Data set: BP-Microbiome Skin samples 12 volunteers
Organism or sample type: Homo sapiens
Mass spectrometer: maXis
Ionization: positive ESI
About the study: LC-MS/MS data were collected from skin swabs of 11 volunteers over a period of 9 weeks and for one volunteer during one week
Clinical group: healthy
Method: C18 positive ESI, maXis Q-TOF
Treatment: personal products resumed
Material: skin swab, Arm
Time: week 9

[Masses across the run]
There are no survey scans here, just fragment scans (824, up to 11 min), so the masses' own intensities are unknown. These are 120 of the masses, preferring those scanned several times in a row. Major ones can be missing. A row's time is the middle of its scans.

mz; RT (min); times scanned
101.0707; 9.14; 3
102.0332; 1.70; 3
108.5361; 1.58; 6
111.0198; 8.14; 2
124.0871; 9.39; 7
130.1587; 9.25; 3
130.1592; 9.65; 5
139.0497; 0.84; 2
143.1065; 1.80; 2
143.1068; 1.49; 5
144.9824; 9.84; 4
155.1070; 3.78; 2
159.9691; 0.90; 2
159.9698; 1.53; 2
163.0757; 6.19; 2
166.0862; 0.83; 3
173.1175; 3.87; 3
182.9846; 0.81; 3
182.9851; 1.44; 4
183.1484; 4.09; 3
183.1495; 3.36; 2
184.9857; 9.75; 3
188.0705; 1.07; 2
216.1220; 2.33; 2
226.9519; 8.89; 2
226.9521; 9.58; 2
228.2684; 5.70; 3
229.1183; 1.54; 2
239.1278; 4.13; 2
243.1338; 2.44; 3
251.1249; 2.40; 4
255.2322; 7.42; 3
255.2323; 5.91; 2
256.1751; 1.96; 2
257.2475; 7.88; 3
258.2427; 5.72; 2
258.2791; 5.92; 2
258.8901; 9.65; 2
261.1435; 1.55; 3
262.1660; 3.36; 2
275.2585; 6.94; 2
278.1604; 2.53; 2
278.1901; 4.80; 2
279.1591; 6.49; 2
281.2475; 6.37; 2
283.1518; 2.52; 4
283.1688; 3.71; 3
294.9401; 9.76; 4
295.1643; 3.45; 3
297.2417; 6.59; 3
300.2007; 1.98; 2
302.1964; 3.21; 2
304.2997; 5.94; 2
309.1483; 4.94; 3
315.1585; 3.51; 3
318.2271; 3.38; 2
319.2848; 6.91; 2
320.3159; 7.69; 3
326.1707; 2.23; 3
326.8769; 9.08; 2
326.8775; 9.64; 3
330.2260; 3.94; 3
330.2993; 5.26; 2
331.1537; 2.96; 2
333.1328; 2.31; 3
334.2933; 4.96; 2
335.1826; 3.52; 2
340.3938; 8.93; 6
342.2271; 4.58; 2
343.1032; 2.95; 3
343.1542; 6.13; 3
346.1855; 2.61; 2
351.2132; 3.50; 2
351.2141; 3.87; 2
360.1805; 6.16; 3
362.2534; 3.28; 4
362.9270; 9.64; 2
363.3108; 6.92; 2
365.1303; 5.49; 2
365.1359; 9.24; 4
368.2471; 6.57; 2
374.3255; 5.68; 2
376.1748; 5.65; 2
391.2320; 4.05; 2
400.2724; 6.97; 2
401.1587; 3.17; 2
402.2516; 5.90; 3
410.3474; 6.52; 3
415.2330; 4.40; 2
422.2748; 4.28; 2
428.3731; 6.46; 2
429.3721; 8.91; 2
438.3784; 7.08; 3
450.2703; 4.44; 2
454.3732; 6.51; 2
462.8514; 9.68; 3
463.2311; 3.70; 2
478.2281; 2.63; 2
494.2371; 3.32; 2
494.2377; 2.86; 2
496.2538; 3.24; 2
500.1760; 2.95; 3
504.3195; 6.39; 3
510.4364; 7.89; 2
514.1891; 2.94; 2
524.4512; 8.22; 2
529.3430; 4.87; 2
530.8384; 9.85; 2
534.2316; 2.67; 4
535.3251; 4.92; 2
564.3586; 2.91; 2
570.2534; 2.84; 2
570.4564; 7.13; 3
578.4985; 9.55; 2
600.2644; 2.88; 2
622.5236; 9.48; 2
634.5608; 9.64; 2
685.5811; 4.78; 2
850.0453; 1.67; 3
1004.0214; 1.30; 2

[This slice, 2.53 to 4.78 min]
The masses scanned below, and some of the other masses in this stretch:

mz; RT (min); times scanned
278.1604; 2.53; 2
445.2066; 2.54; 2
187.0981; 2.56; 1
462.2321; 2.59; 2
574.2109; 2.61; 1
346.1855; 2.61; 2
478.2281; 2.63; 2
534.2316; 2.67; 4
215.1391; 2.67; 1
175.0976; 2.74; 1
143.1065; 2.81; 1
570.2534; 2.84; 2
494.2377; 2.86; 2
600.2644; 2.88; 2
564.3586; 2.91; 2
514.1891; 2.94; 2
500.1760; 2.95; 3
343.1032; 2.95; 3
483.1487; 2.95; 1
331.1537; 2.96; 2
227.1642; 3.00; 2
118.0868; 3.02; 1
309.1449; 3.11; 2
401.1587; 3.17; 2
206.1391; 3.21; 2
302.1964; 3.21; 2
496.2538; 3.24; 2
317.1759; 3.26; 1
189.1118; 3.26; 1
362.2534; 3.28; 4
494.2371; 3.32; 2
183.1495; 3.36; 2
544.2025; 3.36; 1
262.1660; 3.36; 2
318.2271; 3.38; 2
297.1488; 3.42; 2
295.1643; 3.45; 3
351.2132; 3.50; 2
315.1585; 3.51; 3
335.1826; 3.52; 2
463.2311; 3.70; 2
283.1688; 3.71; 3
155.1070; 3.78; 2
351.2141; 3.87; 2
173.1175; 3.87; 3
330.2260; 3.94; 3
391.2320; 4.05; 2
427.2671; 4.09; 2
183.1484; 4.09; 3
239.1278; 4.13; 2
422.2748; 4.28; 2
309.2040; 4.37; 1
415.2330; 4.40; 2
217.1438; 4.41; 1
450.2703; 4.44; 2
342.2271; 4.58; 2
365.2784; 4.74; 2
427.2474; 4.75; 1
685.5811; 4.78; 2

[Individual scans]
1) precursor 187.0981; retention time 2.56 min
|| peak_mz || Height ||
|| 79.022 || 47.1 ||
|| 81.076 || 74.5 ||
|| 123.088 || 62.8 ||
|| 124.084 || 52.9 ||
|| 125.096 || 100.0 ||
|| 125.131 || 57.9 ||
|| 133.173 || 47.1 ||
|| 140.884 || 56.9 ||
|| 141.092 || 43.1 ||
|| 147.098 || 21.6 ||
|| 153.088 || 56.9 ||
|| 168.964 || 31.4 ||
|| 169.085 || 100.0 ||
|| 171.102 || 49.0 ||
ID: Neutral losses: CH2O2 to 141.092. Small ions: 141.092 C8H13O2+. Formula: undetermined. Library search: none.

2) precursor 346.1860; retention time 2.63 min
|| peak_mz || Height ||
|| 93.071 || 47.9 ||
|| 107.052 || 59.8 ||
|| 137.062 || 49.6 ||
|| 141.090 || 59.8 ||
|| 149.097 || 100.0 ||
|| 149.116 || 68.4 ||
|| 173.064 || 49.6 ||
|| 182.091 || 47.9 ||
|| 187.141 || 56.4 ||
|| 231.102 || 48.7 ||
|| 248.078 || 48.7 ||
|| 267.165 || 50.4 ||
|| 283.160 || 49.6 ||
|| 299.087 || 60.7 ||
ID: Tentative composition C16H28NO7+. A better scan would help confirm this. Some main peaks are unassigned, so the spectrum may be mixed.

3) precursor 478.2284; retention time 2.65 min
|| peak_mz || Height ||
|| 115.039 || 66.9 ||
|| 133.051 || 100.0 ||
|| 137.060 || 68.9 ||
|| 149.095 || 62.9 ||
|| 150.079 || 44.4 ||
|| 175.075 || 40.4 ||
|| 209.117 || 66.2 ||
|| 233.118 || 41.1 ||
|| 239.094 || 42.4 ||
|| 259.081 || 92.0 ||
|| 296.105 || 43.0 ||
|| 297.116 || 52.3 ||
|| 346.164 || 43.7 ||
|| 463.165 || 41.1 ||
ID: Tentative composition C21H36NO11+.

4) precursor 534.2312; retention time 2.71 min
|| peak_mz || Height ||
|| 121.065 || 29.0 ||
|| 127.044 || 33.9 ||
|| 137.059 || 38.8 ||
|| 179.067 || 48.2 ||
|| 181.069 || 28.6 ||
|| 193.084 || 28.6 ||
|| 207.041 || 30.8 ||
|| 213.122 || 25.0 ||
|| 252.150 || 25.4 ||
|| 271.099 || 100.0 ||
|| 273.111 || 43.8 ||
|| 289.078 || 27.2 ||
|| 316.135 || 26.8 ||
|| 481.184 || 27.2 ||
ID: Tentative composition C27H36NO10+. The call may need more than this one scan.

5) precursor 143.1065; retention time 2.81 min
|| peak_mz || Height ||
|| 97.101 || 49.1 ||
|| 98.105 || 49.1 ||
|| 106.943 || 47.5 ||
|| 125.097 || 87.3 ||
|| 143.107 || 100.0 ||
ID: Neutral losses: CH2O2 to 97.101. Ion formula C8H15O2+; adduct and structure open. A better scan would help confirm this.

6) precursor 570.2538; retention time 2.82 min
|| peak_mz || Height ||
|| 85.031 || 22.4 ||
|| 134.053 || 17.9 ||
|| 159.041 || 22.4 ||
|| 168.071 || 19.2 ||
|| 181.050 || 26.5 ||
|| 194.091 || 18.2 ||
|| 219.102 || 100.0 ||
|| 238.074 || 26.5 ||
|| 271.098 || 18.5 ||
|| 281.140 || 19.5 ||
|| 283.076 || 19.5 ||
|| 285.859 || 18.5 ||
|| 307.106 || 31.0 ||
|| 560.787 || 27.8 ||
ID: Ion formula C27H40NO12+; adduct and structure open. A better scan would help confirm this.

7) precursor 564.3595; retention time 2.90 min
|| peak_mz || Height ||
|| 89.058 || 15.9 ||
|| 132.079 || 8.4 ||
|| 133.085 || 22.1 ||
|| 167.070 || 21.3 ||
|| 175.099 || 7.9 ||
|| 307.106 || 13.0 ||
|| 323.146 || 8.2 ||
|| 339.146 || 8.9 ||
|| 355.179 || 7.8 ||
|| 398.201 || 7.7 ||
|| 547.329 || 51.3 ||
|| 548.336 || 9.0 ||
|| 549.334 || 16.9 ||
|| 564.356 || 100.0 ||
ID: Neutral losses: NH3 to 547.329. Assigned product ions: 547.329 C24H51O13+, 133.085 C6H13O3+. [M+NH4]+ of C24H50O13; a weak lead is dodecaethylene glycol, OCCOCCOCCOCCOCCOCCOCCOCCOCCOCCOCCOCCO or something close to it.
Chance of each structure for C24H50O13 [M+NH4]+:
  dodecaethylene glycol, OCCOCCOCCOCCOCCOCCOCCOCCOCCOCCOCCOCCO 43%
  something else 57%

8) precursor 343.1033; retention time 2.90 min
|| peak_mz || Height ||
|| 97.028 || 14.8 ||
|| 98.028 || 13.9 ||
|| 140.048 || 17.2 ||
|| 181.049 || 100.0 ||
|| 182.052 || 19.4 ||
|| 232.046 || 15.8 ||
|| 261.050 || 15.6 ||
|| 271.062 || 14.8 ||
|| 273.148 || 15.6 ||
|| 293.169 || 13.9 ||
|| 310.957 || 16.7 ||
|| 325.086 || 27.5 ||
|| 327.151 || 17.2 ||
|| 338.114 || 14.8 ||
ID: Neutral losses: C6H10O5 to 181.049. Peaks explained: 271.062 C15H11O5+, 181.049 C9H9O4+, 97.028 C5H5O2+. Tentative composition C15H19O9+. Some main peaks are unassigned, so the spectrum may be mixed.

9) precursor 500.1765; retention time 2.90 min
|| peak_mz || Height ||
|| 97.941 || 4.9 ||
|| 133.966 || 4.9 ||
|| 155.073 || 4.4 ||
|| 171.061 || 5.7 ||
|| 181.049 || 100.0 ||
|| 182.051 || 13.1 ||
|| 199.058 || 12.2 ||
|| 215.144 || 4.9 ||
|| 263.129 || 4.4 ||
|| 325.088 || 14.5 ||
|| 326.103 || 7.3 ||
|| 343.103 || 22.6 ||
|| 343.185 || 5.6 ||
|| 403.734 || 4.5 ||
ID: Likely formula C22H26O12 ([M+NH4]+, ion C22H30NO12+).
Chance of each structure for C22H26O12 [M+NH4]+:
  4-Hydroxy-2-methoxyphenol 1-O-(6-O-syringoyl)glucoside, COc1cc(O)ccc1OC1OC(COC(=O)c2cc(OC)c(O)c(OC)c2)C(O)C(O)C1O 37%
  COc1cc(OC2OC(COC(=O)c3cc(OC)c(O)c(OC)c3)C(O)C(O)C2O)ccc1O 12%
  COc1ccc(OC2OC(COC(=O)c3cc(OC)c(O)c(OC)c3)C(O)C(O)C2O)c(O)c1 10%
  something else 41%

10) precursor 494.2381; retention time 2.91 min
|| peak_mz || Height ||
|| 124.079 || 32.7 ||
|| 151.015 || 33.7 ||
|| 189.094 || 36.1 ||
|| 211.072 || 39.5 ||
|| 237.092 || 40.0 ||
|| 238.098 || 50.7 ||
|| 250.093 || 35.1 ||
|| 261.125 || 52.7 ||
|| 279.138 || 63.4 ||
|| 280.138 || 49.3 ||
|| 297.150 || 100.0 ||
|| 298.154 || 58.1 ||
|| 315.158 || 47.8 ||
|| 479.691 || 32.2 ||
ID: Tentative composition C25H36NO9+.

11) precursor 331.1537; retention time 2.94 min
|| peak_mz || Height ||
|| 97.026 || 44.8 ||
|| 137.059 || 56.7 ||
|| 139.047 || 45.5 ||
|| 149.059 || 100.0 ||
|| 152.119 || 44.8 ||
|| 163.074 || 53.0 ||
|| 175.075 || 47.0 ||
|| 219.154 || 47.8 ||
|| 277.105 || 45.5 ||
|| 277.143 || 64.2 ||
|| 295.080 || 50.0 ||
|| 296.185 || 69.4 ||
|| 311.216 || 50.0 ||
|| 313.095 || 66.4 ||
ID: Fragment formulas: 277.143 C16H21O4+, 163.074 C10H11O2+, 149.059 C9H9O2+, 137.059 C8H9O2+. Tentative composition C19H23O5+. Some main peaks are unassigned, so the spectrum may be mixed.

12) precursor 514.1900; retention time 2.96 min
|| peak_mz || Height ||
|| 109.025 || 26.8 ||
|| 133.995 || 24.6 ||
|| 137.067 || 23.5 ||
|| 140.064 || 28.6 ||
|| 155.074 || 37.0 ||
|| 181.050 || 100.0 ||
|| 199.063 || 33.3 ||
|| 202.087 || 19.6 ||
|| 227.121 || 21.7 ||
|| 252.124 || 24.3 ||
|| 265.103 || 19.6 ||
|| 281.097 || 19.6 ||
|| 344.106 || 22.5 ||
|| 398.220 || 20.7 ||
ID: Tentative composition C23H32NO12+. A better scan would help confirm this.

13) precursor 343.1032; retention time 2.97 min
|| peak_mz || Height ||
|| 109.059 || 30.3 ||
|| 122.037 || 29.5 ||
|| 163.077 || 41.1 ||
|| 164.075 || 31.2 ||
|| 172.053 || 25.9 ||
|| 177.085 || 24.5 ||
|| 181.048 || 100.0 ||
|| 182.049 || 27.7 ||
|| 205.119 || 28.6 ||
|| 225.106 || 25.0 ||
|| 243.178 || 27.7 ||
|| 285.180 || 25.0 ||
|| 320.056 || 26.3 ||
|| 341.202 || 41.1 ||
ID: Neutral losses: C6H10O5 to 181.048. Tentative composition C15H19O9+. A better scan would help confirm this. Some main peaks are unassigned, so the spectrum may be mixed.

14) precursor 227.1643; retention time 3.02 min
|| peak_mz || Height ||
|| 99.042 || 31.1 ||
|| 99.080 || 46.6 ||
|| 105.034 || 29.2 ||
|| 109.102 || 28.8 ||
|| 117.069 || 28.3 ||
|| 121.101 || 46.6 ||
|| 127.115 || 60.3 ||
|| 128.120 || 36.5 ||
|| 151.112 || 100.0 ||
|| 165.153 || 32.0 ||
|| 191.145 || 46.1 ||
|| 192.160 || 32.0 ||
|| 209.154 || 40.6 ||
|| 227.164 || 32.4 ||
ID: Neutral losses: H2O to 209.154. Ion formula C13H23O3+; adduct and structure open.

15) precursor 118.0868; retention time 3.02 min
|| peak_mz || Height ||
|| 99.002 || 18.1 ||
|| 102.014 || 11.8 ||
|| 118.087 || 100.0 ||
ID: Tentative composition C5H12NO2+.

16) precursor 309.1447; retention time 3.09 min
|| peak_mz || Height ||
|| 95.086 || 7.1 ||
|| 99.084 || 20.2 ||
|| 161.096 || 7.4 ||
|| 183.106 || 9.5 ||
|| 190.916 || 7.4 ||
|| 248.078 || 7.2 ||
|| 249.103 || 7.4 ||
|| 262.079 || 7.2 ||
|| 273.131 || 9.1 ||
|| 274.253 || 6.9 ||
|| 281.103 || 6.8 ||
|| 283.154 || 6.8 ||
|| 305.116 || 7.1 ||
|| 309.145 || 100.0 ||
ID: Tentative composition C15H21N2O5+. A better scan would help confirm this.

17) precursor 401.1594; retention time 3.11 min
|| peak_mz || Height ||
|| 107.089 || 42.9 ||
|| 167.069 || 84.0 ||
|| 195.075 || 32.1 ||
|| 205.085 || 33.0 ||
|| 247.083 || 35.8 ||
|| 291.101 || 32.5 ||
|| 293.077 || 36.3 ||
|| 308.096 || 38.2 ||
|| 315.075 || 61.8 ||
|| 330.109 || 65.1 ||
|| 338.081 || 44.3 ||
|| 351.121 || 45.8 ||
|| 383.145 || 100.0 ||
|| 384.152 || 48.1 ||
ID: Tentative composition C22H25O7+. Some main peaks are unassigned, so the spectrum may be mixed.

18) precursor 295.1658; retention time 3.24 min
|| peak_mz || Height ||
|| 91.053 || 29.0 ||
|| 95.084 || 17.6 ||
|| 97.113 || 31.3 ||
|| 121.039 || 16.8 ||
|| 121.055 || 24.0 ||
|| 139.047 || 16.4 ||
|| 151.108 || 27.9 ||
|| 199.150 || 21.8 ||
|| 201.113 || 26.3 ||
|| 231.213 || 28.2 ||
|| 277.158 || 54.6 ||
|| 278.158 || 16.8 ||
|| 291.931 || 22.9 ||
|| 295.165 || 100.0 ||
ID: Tentative composition C15H23N2O4+. The call may need more than this one scan.

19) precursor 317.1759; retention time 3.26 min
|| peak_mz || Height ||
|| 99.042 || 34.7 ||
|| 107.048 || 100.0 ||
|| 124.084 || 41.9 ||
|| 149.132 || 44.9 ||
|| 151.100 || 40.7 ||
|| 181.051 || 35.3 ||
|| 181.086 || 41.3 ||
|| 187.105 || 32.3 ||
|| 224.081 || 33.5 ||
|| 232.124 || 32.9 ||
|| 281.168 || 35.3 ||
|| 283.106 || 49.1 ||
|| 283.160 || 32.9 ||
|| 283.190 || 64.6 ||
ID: Tentative composition C19H25O4+. A better scan would help confirm this. Some main peaks are unassigned, so the spectrum may be mixed.

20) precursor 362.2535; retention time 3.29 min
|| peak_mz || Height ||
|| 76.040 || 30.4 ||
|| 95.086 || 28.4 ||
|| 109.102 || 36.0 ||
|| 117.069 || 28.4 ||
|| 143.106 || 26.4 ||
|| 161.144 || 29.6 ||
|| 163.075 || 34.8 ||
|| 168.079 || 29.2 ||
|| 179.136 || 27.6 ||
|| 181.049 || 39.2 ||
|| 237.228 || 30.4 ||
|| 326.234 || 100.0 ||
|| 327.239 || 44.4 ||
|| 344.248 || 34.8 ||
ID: Neutral losses: 2 H2O to 326.234. Tentative composition C18H36NO6+.

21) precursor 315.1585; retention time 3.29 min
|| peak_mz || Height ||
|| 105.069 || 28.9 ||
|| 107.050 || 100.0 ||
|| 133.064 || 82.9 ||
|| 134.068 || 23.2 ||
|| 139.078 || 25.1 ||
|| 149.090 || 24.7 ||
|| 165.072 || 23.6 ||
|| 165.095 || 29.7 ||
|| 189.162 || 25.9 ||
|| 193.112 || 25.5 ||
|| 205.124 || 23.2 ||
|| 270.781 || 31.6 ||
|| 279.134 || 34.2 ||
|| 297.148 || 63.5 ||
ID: Neutral losses: H2O to 297.148. Likely formula C19H22O4 ([M+H]+, ion C19H23O4+).

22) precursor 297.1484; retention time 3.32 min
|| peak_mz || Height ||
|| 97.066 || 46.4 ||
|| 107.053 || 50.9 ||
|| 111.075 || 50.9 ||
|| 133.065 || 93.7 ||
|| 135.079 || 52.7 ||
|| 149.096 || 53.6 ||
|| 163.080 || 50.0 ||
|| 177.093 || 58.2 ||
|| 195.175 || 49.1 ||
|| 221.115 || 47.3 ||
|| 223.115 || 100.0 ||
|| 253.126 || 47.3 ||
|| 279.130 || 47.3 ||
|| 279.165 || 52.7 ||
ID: Tentative composition C19H21O3+. A better scan would help confirm this. Some main peaks are unassigned, so the spectrum may be mixed.

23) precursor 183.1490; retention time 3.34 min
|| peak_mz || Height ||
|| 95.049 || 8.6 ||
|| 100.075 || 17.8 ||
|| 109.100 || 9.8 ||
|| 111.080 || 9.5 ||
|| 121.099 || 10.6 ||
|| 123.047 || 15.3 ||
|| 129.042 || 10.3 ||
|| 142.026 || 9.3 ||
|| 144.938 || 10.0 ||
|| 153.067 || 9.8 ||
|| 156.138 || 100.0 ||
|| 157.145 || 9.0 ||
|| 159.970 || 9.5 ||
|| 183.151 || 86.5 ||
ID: Neutral losses: HCN to 156.138. Likely formula C10H18N2O ([M+H]+, ion C10H19N2O+). A better scan would help confirm this.

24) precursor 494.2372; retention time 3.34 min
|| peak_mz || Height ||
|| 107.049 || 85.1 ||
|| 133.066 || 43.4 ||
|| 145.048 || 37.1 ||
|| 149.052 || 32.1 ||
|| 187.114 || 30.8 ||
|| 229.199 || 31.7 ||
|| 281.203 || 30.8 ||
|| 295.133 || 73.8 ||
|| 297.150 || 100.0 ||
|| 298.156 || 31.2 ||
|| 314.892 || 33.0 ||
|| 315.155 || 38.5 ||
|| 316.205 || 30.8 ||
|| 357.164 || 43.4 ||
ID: Ion formula C25H36NO9+; adduct and structure open. A better scan would help confirm this.

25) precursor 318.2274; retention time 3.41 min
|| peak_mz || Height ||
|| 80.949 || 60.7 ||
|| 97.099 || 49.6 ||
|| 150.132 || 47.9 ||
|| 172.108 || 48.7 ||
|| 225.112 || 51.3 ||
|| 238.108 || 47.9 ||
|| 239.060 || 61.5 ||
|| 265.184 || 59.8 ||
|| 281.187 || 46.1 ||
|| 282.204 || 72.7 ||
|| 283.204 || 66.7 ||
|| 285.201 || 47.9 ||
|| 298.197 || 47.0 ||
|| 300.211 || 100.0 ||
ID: Tentative composition C16H32NO5+. A better scan would help confirm this. Some main peaks are unassigned, so the spectrum may be mixed.

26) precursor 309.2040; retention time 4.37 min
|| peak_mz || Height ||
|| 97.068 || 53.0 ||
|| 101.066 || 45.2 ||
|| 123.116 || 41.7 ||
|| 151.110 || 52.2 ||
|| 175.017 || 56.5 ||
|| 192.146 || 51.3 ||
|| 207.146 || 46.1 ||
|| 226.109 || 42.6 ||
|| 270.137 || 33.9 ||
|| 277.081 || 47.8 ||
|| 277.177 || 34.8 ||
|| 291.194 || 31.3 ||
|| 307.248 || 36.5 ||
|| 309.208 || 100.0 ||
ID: Neutral losses: H2O to 291.194, CH4O to 277.177. Formula: undetermined. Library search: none.

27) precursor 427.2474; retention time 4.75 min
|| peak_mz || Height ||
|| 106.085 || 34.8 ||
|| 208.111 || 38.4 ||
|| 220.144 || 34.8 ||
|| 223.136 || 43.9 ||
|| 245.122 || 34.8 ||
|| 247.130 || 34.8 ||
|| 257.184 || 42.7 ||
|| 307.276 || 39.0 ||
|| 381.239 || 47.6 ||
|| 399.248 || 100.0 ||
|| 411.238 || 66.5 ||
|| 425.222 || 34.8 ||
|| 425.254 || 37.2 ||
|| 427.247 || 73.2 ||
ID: Neutral losses: CH2O2 to 381.239. Small ions: 106.085 C4H12NO2+. Formula: undetermined. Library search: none.

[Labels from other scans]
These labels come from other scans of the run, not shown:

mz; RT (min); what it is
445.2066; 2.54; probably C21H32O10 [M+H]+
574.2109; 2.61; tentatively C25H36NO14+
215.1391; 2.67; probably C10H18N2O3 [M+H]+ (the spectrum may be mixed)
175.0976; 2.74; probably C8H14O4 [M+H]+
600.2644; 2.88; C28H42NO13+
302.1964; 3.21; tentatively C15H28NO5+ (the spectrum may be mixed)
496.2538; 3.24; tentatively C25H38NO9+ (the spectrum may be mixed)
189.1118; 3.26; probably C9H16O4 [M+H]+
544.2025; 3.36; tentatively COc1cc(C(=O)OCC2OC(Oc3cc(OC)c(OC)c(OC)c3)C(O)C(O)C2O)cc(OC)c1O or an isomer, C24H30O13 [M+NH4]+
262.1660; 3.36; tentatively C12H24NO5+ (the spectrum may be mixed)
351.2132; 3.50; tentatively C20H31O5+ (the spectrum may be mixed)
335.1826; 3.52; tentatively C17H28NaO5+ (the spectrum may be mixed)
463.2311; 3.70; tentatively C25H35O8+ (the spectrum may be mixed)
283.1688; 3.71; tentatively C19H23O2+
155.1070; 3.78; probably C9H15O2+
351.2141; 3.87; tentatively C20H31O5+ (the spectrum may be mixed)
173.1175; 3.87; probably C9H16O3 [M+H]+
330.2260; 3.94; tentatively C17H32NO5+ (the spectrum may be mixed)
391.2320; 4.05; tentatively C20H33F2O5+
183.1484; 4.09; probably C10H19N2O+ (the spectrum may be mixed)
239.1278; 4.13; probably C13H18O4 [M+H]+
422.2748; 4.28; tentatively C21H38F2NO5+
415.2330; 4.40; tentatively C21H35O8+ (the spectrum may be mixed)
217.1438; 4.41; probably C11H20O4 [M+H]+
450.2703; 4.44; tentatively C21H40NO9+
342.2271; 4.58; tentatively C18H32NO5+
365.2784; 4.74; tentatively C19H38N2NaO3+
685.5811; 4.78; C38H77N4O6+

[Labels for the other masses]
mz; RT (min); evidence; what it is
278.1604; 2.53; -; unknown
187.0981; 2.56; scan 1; unknown
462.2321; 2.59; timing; probably [M+NH4]+ of the molecule that gives 445.2066 (C21H32O10)
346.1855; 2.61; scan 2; tentatively C16H28NO7+ (the spectrum may be mixed)
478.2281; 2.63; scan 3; tentatively C21H36NO11+
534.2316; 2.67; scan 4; tentatively C27H36NO10+
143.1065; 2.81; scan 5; probably C8H15O2+
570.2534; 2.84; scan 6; probably C27H40NO12+
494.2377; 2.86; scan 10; tentatively C25H36NO9+
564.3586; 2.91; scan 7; tentatively dodecaethylene glycol or an isomer, C24H50O13 [M+NH4]+, usually a lab contaminant
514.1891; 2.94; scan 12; tentatively C23H32NO12+
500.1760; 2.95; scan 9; probably C22H26O12 [M+NH4]+
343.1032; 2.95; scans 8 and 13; tentatively C15H19O9+ (the spectrum may be mixed)
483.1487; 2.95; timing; probably [M+H]+ of the molecule that gives 500.1760 (C22H26O12)
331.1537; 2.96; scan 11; tentatively C19H23O5+ (the spectrum may be mixed)
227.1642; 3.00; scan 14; probably C13H23O3+
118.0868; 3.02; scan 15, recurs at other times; tentatively C5H12NO2+ (perhaps background, or a peak's tail)
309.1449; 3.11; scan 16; tentatively C15H21N2O5+
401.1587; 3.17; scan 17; tentatively C22H25O7+ (the spectrum may be mixed)
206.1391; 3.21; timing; probably [M+NH4]+ of the molecule that gives 189.1118 (C9H16O4)
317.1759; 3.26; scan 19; tentatively C19H25O4+ (the spectrum may be mixed)
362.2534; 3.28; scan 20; tentatively C18H36NO6+
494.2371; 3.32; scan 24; probably C25H36NO9+
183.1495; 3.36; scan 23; probably C10H18N2O [M+H]+
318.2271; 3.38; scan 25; tentatively C16H32NO5+ (the spectrum may be mixed)
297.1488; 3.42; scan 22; tentatively C19H21O3+ (the spectrum may be mixed)
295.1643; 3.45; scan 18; tentatively C15H23N2O4+
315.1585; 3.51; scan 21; probably C19H22O4 [M+H]+
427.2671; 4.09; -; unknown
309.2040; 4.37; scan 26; unknown
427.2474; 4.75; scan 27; unknown

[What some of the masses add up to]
- At 2.54 min, 2 masses probably come from one molecule, C21H32O10: 445.2066 [M+H]+ and 462.2321 [M+NH4]+.
- At 2.95 min, 2 masses probably come from one molecule, C22H26O12: 500.1760 [M+NH4]+ and 483.1487 [M+H]+.
- At 3.26 min, 2 masses probably come from one molecule, C9H16O4: 189.1118 [M+H]+ and 206.1391 [M+NH4]+.